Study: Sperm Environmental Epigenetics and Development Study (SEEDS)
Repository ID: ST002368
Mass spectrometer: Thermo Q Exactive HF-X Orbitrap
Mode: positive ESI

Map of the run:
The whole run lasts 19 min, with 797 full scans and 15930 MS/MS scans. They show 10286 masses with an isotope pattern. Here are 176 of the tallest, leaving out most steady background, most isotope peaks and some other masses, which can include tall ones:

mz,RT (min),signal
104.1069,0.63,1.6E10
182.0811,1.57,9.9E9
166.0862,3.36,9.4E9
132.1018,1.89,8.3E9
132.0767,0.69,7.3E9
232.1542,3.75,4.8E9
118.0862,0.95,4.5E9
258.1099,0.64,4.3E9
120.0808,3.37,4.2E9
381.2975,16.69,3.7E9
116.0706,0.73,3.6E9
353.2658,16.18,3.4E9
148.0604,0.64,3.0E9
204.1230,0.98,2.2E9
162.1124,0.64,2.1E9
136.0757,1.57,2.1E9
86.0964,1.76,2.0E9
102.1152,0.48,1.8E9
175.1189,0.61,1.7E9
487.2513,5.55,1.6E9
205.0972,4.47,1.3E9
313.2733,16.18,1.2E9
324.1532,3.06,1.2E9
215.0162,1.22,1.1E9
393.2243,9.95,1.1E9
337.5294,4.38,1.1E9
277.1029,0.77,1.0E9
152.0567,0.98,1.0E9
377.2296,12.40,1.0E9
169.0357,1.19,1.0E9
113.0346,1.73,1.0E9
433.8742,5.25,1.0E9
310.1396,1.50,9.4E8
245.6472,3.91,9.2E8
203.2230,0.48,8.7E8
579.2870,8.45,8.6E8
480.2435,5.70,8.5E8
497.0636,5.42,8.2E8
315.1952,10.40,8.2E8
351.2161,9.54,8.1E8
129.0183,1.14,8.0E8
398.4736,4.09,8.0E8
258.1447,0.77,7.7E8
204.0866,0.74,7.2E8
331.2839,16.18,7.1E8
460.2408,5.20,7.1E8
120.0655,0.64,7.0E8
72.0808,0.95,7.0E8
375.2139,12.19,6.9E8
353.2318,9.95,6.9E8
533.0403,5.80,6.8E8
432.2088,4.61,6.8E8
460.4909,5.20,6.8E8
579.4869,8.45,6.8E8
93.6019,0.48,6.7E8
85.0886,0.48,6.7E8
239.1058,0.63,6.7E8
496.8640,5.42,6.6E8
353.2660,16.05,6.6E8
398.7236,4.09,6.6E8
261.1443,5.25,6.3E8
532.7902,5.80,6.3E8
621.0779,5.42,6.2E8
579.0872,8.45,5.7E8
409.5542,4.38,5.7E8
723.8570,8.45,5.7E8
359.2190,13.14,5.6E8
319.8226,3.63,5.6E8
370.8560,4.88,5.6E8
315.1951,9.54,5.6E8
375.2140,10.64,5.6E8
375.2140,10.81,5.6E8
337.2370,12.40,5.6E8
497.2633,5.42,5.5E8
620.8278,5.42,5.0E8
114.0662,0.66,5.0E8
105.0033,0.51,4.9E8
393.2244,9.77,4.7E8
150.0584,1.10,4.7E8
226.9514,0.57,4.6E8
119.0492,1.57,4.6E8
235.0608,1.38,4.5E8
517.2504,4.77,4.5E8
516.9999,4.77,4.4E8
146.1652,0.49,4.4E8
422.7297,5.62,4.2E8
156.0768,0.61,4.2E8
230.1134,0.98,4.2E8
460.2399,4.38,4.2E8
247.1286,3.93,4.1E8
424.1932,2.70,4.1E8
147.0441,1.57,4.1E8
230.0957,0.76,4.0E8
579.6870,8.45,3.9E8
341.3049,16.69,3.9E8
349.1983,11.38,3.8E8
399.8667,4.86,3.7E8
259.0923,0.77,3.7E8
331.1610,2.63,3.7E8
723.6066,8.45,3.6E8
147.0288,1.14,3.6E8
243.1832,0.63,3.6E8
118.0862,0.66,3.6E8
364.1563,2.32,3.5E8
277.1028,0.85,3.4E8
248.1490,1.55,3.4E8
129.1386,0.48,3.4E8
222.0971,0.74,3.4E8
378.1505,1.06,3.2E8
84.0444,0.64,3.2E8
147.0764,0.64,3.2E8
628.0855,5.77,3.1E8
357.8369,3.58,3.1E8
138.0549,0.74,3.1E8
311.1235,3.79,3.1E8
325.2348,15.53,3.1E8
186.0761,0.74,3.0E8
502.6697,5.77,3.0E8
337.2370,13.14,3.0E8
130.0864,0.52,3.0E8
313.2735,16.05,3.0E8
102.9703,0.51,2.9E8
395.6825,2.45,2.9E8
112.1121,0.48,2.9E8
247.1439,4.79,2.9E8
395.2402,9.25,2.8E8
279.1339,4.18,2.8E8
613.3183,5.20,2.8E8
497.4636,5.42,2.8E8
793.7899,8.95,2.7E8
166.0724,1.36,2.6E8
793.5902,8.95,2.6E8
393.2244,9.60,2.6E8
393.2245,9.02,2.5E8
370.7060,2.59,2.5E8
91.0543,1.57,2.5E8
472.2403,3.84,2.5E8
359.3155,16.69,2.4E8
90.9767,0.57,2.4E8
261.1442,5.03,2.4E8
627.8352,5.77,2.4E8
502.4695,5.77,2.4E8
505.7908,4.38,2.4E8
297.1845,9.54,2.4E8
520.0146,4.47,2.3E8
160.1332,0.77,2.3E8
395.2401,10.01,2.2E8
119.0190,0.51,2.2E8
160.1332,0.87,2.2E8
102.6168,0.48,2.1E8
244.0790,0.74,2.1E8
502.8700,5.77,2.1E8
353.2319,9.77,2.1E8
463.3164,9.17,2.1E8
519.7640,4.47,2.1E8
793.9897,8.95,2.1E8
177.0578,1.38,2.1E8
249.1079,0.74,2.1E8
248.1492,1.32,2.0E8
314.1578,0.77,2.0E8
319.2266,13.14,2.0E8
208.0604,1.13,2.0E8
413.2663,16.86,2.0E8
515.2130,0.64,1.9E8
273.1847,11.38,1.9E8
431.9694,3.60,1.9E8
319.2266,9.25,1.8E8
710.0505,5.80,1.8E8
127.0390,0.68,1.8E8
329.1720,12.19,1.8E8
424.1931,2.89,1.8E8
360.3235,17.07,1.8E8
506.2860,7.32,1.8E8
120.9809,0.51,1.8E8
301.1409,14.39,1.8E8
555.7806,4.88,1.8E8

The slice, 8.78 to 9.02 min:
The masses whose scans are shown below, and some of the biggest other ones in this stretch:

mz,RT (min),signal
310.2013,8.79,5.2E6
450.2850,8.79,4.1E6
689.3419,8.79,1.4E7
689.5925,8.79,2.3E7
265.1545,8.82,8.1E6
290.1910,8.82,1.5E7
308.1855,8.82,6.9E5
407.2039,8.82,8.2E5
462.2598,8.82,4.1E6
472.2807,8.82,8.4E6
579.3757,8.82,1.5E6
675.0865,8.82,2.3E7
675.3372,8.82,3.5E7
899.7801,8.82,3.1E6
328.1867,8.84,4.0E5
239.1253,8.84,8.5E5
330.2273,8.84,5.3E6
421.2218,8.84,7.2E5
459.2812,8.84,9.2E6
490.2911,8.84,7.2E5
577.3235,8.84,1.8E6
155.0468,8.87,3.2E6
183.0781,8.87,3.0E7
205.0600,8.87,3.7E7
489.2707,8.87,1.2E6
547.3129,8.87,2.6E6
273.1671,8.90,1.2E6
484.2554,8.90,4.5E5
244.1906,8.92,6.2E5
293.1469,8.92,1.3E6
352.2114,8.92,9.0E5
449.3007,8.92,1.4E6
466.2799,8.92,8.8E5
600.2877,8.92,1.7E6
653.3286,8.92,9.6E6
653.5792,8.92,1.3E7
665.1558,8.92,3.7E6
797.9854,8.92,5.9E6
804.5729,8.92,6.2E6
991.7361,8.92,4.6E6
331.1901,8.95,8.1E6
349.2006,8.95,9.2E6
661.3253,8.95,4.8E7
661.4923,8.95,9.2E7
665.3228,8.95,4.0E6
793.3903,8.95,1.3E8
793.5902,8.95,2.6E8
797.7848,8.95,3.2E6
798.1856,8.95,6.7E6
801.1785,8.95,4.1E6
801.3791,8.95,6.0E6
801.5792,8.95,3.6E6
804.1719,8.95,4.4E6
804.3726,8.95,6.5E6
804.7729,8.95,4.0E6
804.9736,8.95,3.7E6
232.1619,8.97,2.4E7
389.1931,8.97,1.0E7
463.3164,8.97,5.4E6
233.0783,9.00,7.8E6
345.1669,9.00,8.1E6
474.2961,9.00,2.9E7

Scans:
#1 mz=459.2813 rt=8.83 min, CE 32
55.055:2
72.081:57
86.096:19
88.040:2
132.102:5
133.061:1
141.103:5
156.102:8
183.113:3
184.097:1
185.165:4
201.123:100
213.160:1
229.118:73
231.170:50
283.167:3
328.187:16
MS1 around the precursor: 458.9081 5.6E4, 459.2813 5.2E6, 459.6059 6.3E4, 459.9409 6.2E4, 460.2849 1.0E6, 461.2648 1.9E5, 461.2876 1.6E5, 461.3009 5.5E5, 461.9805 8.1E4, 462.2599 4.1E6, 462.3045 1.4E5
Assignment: C21H39N4O7+; most likely C21H38N4O7 as [M+H]+. No structure assigned. Confidence 1.00.
Peak assignments: 72.081: C4H10N+; 86.096: C5H12N+; 132.102: C6H14NO2+; 141.103: C7H13N2O+; 156.102: C8H14NO2+; 201.123: C9H17N2O3+; 229.118: C10H17N2O4+; 231.170: C11H23N2O3+; 328.187: C15H26N3O5+

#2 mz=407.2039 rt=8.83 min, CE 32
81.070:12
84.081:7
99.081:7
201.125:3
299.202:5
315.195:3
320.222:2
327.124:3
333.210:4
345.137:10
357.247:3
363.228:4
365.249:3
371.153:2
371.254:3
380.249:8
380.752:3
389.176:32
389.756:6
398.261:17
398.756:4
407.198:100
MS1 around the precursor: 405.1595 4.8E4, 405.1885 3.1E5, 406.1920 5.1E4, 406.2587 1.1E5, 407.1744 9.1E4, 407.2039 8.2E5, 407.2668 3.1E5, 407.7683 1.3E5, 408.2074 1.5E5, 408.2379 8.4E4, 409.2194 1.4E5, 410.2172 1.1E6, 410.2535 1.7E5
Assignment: Small ions: 99.081 C6H11O+, 84.081 C5H10N+, 81.070 C6H9+. Possible markers: 84.081 (lysine or pipecolate immonium). Formula: undetermined. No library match.

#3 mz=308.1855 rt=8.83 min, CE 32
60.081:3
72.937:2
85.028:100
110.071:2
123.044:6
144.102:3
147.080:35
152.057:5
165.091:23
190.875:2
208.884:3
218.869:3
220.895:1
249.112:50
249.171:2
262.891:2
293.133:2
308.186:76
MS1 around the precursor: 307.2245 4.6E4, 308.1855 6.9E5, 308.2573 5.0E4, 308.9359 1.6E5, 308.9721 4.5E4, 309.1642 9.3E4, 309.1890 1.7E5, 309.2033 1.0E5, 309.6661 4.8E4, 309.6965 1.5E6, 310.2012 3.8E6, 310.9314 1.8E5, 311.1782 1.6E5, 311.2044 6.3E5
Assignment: The ion is C17H26NO4+. Confidence 1.00.
Peak assignments: 85.028: C4H5O2+; 123.044: C7H7O2+; 147.080: C10H11O+; 165.091: C10H13O2+; 249.112: C14H17O4+ (loss of C3H9N); 308.186: C17H26NO4+ (precursor)

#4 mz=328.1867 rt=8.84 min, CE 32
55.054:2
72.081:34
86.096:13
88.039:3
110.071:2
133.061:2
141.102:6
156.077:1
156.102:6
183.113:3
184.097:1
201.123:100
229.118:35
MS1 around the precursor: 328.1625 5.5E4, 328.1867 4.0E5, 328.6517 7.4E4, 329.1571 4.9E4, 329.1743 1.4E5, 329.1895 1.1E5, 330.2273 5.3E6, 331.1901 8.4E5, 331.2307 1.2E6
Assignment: The ion is C15H26N3O5+. Confidence 0.93.
Peak assignments: 72.081: C4H10N+; 86.096: C5H12N+; 141.102: C7H13N2O+; 156.102: C8H14NO2+; 201.123: C9H17N2O3+; 229.118: C10H17N2O4+ (loss of C5H9NO)

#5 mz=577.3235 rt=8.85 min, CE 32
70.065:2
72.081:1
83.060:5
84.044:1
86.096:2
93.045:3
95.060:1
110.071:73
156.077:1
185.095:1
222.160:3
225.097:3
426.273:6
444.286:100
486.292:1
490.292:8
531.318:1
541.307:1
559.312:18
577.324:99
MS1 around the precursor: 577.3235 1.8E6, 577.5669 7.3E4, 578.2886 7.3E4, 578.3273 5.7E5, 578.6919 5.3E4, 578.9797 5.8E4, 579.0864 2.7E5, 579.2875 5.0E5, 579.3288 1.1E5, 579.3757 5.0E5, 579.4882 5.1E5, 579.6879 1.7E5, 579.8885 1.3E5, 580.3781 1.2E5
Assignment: Precursor loses H2O to 559.312. Tentative formulas, best first: C29H45N4O8+ 0.67. The first would be C29H44N4O8 as [M+H]+. Assuming C29H45N4O8+: fragment formulas: 559.312 C29H43N4O7+, 490.292 C26H40N3O6+, 444.286 C25H38N3O4+, 110.071 C5H8N3+, 83.060 C4H7N2+. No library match.

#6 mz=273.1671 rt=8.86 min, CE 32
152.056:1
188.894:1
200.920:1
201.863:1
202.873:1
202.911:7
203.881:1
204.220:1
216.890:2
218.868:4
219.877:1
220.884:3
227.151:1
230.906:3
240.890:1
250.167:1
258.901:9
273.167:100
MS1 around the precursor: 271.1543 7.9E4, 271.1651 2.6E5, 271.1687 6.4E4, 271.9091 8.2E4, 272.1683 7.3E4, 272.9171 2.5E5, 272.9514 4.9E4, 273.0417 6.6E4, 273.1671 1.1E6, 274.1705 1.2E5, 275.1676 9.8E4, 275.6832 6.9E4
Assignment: Likely inorganic or metal-containing ion. Confidence 0.80.

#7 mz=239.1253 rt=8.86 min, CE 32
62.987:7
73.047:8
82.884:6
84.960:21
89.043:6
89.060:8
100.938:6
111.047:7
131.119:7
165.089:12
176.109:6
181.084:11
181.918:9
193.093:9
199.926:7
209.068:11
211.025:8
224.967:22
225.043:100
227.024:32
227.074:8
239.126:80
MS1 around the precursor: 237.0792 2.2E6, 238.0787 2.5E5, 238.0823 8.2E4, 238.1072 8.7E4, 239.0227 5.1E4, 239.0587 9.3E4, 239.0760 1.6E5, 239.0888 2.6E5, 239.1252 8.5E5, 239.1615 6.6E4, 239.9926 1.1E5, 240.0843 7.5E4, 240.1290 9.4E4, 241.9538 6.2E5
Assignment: Likely siloxane background ion. Confidence 0.95.

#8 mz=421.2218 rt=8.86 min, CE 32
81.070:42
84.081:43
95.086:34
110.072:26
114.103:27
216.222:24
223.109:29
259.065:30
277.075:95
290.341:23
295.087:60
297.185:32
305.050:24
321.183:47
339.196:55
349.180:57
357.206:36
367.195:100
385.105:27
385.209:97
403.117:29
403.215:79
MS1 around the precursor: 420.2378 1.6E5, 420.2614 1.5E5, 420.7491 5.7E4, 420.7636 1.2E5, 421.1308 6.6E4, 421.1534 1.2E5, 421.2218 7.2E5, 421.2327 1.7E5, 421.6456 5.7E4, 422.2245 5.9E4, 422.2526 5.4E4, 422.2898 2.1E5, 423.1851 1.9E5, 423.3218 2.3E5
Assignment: Precursor loses CH2O2 + H2O to 357.206. Small ions: 95.086 C7H11+, 84.081 C5H10N+, 81.070 C6H9+. Possible markers: 84.081 (lysine or pipecolate immonium). Formula: undetermined. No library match.

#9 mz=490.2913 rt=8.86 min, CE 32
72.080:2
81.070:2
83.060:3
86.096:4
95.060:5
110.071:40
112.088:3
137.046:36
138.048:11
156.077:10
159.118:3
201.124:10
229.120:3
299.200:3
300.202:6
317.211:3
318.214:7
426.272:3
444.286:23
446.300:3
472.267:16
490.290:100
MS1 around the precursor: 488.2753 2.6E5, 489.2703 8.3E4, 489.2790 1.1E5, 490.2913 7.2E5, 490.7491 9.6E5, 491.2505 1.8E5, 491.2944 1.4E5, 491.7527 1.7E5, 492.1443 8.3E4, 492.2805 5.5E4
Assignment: The ion is C26H40N3O6+. This scan alone may not settle the call. Confidence 0.97. The spectrum may be mixed.
Ranked candidates for C26H39N3O6 [M+H]+: O=C(CCCCCCC1C(=O)C=CC1C=CC(O)CCCCCO)NC(Cc1cnc[nH]1)C(=O)O (in silico) 12%; CCCCCC(O)C=CC1C(=O)CC(=O)C1CCCCCCC(=O)NC(Cc1cnc[nH]1)C(=O)O (in silico) 4%; CCCCCC(O)C=CC1C2CC(OO2)C1CC=CCCCC(=O)NC(Cc1cnc[nH]1)C(=O)O (in silico) 3%; something else 81%
Peak assignments: 72.080: C4H10N+; 81.070: C6H9+; 83.060: C4H7N2+; 86.096: C5H12N+; 95.060: C5H7N2+; 110.071: C5H8N3+; 112.088: C5H10N3+; 156.077: C6H10N3O2+; 201.124: C9H17N2O3+; 299.200: C20H27O2+; 317.211: C20H29O3+; 444.286: C25H38N3O4+ (loss of CH2O2); 490.290: C26H40N3O6+ (precursor)

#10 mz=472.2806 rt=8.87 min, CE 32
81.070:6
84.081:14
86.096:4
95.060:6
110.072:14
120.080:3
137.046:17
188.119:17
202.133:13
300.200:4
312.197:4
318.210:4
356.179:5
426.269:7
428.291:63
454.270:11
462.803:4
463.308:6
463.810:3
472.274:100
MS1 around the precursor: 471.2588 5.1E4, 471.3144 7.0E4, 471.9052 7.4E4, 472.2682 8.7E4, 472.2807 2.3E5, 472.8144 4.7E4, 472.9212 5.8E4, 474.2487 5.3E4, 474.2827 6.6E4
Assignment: Precursor loses CO2 to 428.291. Small ions: 137.046 C5H5N4O+, 110.072 C5H8N3+, 95.060 C5H7N2+, 86.096 C5H12N+, 84.081 C5H10N+, 81.070 C6H9+. Possible markers: 110.072 (histidine immonium), 84.081 (lysine or pipecolate immonium). Formula: undetermined. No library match. The spectrum may be mixed.

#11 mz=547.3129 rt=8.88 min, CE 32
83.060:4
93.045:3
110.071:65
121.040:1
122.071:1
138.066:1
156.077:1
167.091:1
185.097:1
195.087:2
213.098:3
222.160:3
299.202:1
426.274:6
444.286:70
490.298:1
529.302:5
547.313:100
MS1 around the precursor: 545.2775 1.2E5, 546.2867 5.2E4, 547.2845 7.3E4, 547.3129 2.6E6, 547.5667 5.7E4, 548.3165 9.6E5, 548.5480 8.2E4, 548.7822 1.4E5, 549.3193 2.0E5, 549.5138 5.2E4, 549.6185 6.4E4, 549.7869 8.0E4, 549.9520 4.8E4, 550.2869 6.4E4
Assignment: The ion is C28H43N4O7+. Confidence 0.97. Likely class: Carboxylic acids and derivatives. This scan alone may not settle the call.
Peak assignments: 83.060: C4H7N2+; 110.071: C5H8N3+; 222.160: C12H20N3O+; 426.274: C25H36N3O3+; 444.286: C25H38N3O4+; 529.302: C28H41N4O6+ (loss of H2O); 547.313: C28H43N4O7+ (precursor)

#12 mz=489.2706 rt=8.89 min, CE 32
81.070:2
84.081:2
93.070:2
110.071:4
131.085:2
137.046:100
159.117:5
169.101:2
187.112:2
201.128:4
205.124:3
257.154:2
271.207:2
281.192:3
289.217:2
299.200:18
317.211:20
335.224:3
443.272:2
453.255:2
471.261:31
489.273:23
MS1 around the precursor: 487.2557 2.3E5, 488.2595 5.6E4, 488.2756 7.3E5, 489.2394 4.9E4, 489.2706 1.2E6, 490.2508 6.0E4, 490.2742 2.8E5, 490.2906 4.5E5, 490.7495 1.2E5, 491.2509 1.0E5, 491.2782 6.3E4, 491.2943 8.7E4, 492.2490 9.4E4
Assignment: Best ion formula, uncertain: C25H37N4O6+. Confidence 0.69.
Peak assignments: 137.046: C5H5N4O+; 159.117: C12H15+; 299.200: C20H27O2+; 317.211: C20H29O3+; 471.261: C25H35N4O5+ (loss of H2O); 489.273: C25H37N4O6+ (precursor)

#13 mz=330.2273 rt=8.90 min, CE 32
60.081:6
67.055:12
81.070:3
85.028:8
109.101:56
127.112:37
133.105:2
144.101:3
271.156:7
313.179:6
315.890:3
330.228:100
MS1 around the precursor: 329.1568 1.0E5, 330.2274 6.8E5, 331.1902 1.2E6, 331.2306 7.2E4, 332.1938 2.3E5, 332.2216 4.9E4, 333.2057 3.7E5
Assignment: C17H32NO5+; most likely C17H31NO5 as [M+H]+. No structure assigned. Confidence 0.89.
Peak assignments: 60.081: C3H10N+; 67.055: C5H7+; 81.070: C6H9+; 85.028: C4H5O2+; 109.101: C8H13+; 127.112: C8H15O+; 144.101: C7H14NO2+; 330.228: C17H32NO5+ (precursor)

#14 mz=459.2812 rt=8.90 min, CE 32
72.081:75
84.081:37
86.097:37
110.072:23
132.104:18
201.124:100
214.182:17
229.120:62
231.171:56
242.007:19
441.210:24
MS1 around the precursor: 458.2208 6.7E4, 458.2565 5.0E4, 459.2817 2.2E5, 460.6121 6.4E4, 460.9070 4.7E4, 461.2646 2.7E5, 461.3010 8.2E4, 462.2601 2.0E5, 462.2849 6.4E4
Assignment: C21H39N4O7+; most likely C21H38N4O7 as [M+H]+. No structure assigned. Confidence 0.96.
Peak assignments: 72.081: C4H10N+; 84.081: C5H10N+; 86.097: C5H12N+; 110.072: C5H8N3+; 201.124: C9H17N2O3+; 231.171: C11H23N2O3+

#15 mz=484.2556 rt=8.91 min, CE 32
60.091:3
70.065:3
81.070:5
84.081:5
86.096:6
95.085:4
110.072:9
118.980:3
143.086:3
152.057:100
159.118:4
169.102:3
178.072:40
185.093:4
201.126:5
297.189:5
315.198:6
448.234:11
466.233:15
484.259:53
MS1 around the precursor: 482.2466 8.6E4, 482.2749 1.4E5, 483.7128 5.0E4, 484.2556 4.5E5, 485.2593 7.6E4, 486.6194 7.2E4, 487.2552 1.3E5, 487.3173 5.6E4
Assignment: Precursor loses 2 H2O to 448.234. Small ions: 86.096 C5H12N+, 81.070 C6H9+. Formula: undetermined. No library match.

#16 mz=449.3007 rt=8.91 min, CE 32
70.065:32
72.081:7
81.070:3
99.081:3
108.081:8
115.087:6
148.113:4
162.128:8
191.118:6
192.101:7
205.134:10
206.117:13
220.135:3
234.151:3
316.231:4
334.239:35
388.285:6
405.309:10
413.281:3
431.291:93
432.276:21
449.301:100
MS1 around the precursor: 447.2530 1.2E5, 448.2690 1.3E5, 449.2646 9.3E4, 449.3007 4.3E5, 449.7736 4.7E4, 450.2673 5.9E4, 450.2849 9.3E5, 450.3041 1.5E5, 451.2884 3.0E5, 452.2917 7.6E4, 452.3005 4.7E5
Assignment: The ion is C25H41N2O5+. Confidence 0.99.
Peak assignments: 70.065: C4H8N+; 72.081: C4H10N+; 108.081: C7H10N+; 115.087: C5H11N2O+; 162.128: C11H16N+; 191.118: C11H15N2O+; 192.101: C11H14NO2+; 205.134: C12H17N2O+; 206.117: C12H16NO2+; 388.285: C24H38NO3+ (loss of CH3NO2); 431.291: C25H39N2O4+ (loss of H2O); 432.276: C25H38NO5+ (loss of NH3); 449.301: C25H41N2O5+ (precursor)

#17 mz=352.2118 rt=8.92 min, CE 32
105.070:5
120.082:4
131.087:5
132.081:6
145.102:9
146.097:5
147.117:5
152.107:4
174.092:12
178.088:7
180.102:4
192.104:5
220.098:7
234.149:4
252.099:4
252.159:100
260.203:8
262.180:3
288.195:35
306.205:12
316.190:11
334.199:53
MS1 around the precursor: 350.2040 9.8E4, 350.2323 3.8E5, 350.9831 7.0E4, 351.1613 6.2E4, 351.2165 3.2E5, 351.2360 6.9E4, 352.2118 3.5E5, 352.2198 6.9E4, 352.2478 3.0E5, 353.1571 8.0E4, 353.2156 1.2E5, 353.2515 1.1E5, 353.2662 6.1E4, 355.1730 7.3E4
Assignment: C19H30NO5+; most likely C19H29NO5 as [M+H]+. No structure assigned. Confidence 0.73. The spectrum may be mixed.
Peak assignments: 105.070: C8H9+; 120.082: C8H10N+; 131.087: C10H11+; 132.081: C9H10N+; 146.097: C10H12N+; 147.117: C11H15+; 174.092: C11H12NO+; 234.149: C14H20NO2+; 252.159: C14H22NO3+; 288.195: C18H26NO2+ (loss of CH2O2 + H2O); 316.190: C19H26NO3+ (loss of 2 H2O)

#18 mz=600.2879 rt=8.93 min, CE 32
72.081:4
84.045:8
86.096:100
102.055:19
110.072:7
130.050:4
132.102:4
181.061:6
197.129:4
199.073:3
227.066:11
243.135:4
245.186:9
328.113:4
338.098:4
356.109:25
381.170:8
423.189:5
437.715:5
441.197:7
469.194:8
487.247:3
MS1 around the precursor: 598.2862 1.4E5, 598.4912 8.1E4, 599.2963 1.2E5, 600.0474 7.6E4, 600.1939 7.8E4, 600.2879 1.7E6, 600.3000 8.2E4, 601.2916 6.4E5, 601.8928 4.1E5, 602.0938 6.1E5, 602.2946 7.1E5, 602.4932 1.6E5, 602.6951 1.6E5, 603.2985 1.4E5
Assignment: C26H42N5O11+; most likely C26H41N5O11 as [M+H]+. No structure assigned. Confidence 0.89.
Peak assignments: 84.045: C4H6NO+; 86.096: C5H12N+; 102.055: C4H8NO2+; 110.072: C5H8N3+; 181.061: C8H9N2O3+; 197.129: C10H17N2O2+; 227.066: C9H11N2O5+; 243.135: C11H19N2O4+; 245.186: C12H25N2O3+; 356.109: C14H18N3O8+; 381.170: C23H25O5+; 441.197: C19H29N4O8+; 469.194: C20H29N4O9+

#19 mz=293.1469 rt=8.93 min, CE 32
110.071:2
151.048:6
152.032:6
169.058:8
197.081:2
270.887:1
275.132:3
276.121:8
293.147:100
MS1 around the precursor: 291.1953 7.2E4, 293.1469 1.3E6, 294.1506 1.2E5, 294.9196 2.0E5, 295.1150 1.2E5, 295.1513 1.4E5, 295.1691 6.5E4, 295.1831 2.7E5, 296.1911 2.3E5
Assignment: A weak lead: FA 8:1 amide of glutamine, C13H22N2O4, [M+Na]+. Confidence 0.58.
Peak assignments: 151.048: C5H8N2NaO2+; 152.032: C5H7NNaO3+; 169.058: C5H10N2NaO3+; 197.081: C10H13O4+ (loss of C3H9N2Na); 276.121: C13H19NNaO4+ (loss of NH3); 293.147: C13H22N2NaO4+ (precursor)

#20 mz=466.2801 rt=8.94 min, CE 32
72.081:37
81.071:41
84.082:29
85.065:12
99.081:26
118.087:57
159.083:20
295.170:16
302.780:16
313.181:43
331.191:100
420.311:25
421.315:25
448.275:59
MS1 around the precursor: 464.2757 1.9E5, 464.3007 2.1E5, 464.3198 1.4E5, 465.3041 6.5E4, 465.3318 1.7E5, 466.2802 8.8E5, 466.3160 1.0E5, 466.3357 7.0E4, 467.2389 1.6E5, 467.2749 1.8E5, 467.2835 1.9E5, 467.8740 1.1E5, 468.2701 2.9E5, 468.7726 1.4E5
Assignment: The ion is C25H40NO7+. Confidence 0.93.
Peak assignments: 81.071: C6H9+; 85.065: C5H9O+; 99.081: C6H11O+; 331.191: C20H27O4+

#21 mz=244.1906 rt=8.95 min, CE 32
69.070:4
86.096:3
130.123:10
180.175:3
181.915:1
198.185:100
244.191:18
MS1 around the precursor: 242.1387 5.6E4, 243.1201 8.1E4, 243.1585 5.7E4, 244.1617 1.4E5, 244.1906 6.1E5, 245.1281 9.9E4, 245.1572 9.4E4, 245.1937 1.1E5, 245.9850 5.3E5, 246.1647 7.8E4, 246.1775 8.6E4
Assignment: C13H26NO3+; most likely C13H25NO3 as [M+H]+. No structure assigned. Confidence 0.99. Likely class: Carboxylic acids and derivatives.
Peak assignments: 130.123: C7H16NO+; 198.185: C12H24NO+ (loss of CH2O2); 244.191: C13H26NO3+ (precursor)

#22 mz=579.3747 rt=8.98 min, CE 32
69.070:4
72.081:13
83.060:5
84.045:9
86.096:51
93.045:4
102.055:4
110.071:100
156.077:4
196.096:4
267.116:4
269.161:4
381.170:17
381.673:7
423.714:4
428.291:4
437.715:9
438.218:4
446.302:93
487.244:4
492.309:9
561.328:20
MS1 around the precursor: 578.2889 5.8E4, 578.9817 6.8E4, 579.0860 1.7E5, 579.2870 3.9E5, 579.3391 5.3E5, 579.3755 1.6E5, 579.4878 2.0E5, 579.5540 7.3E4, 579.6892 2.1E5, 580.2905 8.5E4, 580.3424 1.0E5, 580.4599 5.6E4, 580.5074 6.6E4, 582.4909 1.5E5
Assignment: Best ion formula, uncertain: C30H51N4O7+. Confidence 0.60. The spectrum may be mixed.
Peak assignments: 72.081: C4H10N+; 83.060: C4H7N2+; 84.045: C4H6NO+; 86.096: C5H12N+; 93.045: C5H5N2+; 110.071: C5H8N3+; 156.077: C6H10N3O2+; 428.291: C25H38N3O3+; 446.302: C25H40N3O4+

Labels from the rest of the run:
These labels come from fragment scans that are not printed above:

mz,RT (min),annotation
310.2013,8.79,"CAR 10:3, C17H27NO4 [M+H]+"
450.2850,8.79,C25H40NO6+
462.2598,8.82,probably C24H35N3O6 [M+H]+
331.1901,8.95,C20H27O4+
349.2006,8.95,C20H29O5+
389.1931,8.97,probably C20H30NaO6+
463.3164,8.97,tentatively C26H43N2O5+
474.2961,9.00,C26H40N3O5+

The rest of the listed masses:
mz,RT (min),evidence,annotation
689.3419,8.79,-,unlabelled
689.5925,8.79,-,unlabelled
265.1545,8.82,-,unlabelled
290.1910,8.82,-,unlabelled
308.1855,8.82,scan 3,C17H26NO4+
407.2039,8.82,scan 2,unlabelled
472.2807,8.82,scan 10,unlabelled
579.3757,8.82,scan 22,tentatively C30H51N4O7+ (the spectrum may be mixed)
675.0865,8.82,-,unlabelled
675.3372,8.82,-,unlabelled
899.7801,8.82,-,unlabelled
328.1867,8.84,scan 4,C15H26N3O5+
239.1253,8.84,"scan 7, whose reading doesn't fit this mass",unlabelled
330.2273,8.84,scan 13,probably C17H31NO5 [M+H]+
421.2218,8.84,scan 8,unlabelled
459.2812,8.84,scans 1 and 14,probably C21H38N4O7 [M+H]+
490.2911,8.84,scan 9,probably C26H40N3O6+ (the spectrum may be mixed)
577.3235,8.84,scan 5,unlabelled
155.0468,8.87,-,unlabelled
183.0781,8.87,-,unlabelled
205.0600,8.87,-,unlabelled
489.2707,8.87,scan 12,tentatively C25H37N4O6+
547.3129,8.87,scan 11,probably C28H43N4O7+
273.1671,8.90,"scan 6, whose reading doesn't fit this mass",unlabelled
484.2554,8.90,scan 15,unlabelled
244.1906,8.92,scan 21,probably C13H25NO3 [M+H]+
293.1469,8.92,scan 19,"tentatively FA 8:1 amide of glutamine, C13H22N2O4 [M+Na]+"
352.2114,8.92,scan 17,probably C19H29NO5 [M+H]+ (the spectrum may be mixed)
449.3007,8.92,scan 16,C25H41N2O5+
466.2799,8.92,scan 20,C25H40NO7+
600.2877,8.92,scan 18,probably C26H41N5O11 [M+H]+
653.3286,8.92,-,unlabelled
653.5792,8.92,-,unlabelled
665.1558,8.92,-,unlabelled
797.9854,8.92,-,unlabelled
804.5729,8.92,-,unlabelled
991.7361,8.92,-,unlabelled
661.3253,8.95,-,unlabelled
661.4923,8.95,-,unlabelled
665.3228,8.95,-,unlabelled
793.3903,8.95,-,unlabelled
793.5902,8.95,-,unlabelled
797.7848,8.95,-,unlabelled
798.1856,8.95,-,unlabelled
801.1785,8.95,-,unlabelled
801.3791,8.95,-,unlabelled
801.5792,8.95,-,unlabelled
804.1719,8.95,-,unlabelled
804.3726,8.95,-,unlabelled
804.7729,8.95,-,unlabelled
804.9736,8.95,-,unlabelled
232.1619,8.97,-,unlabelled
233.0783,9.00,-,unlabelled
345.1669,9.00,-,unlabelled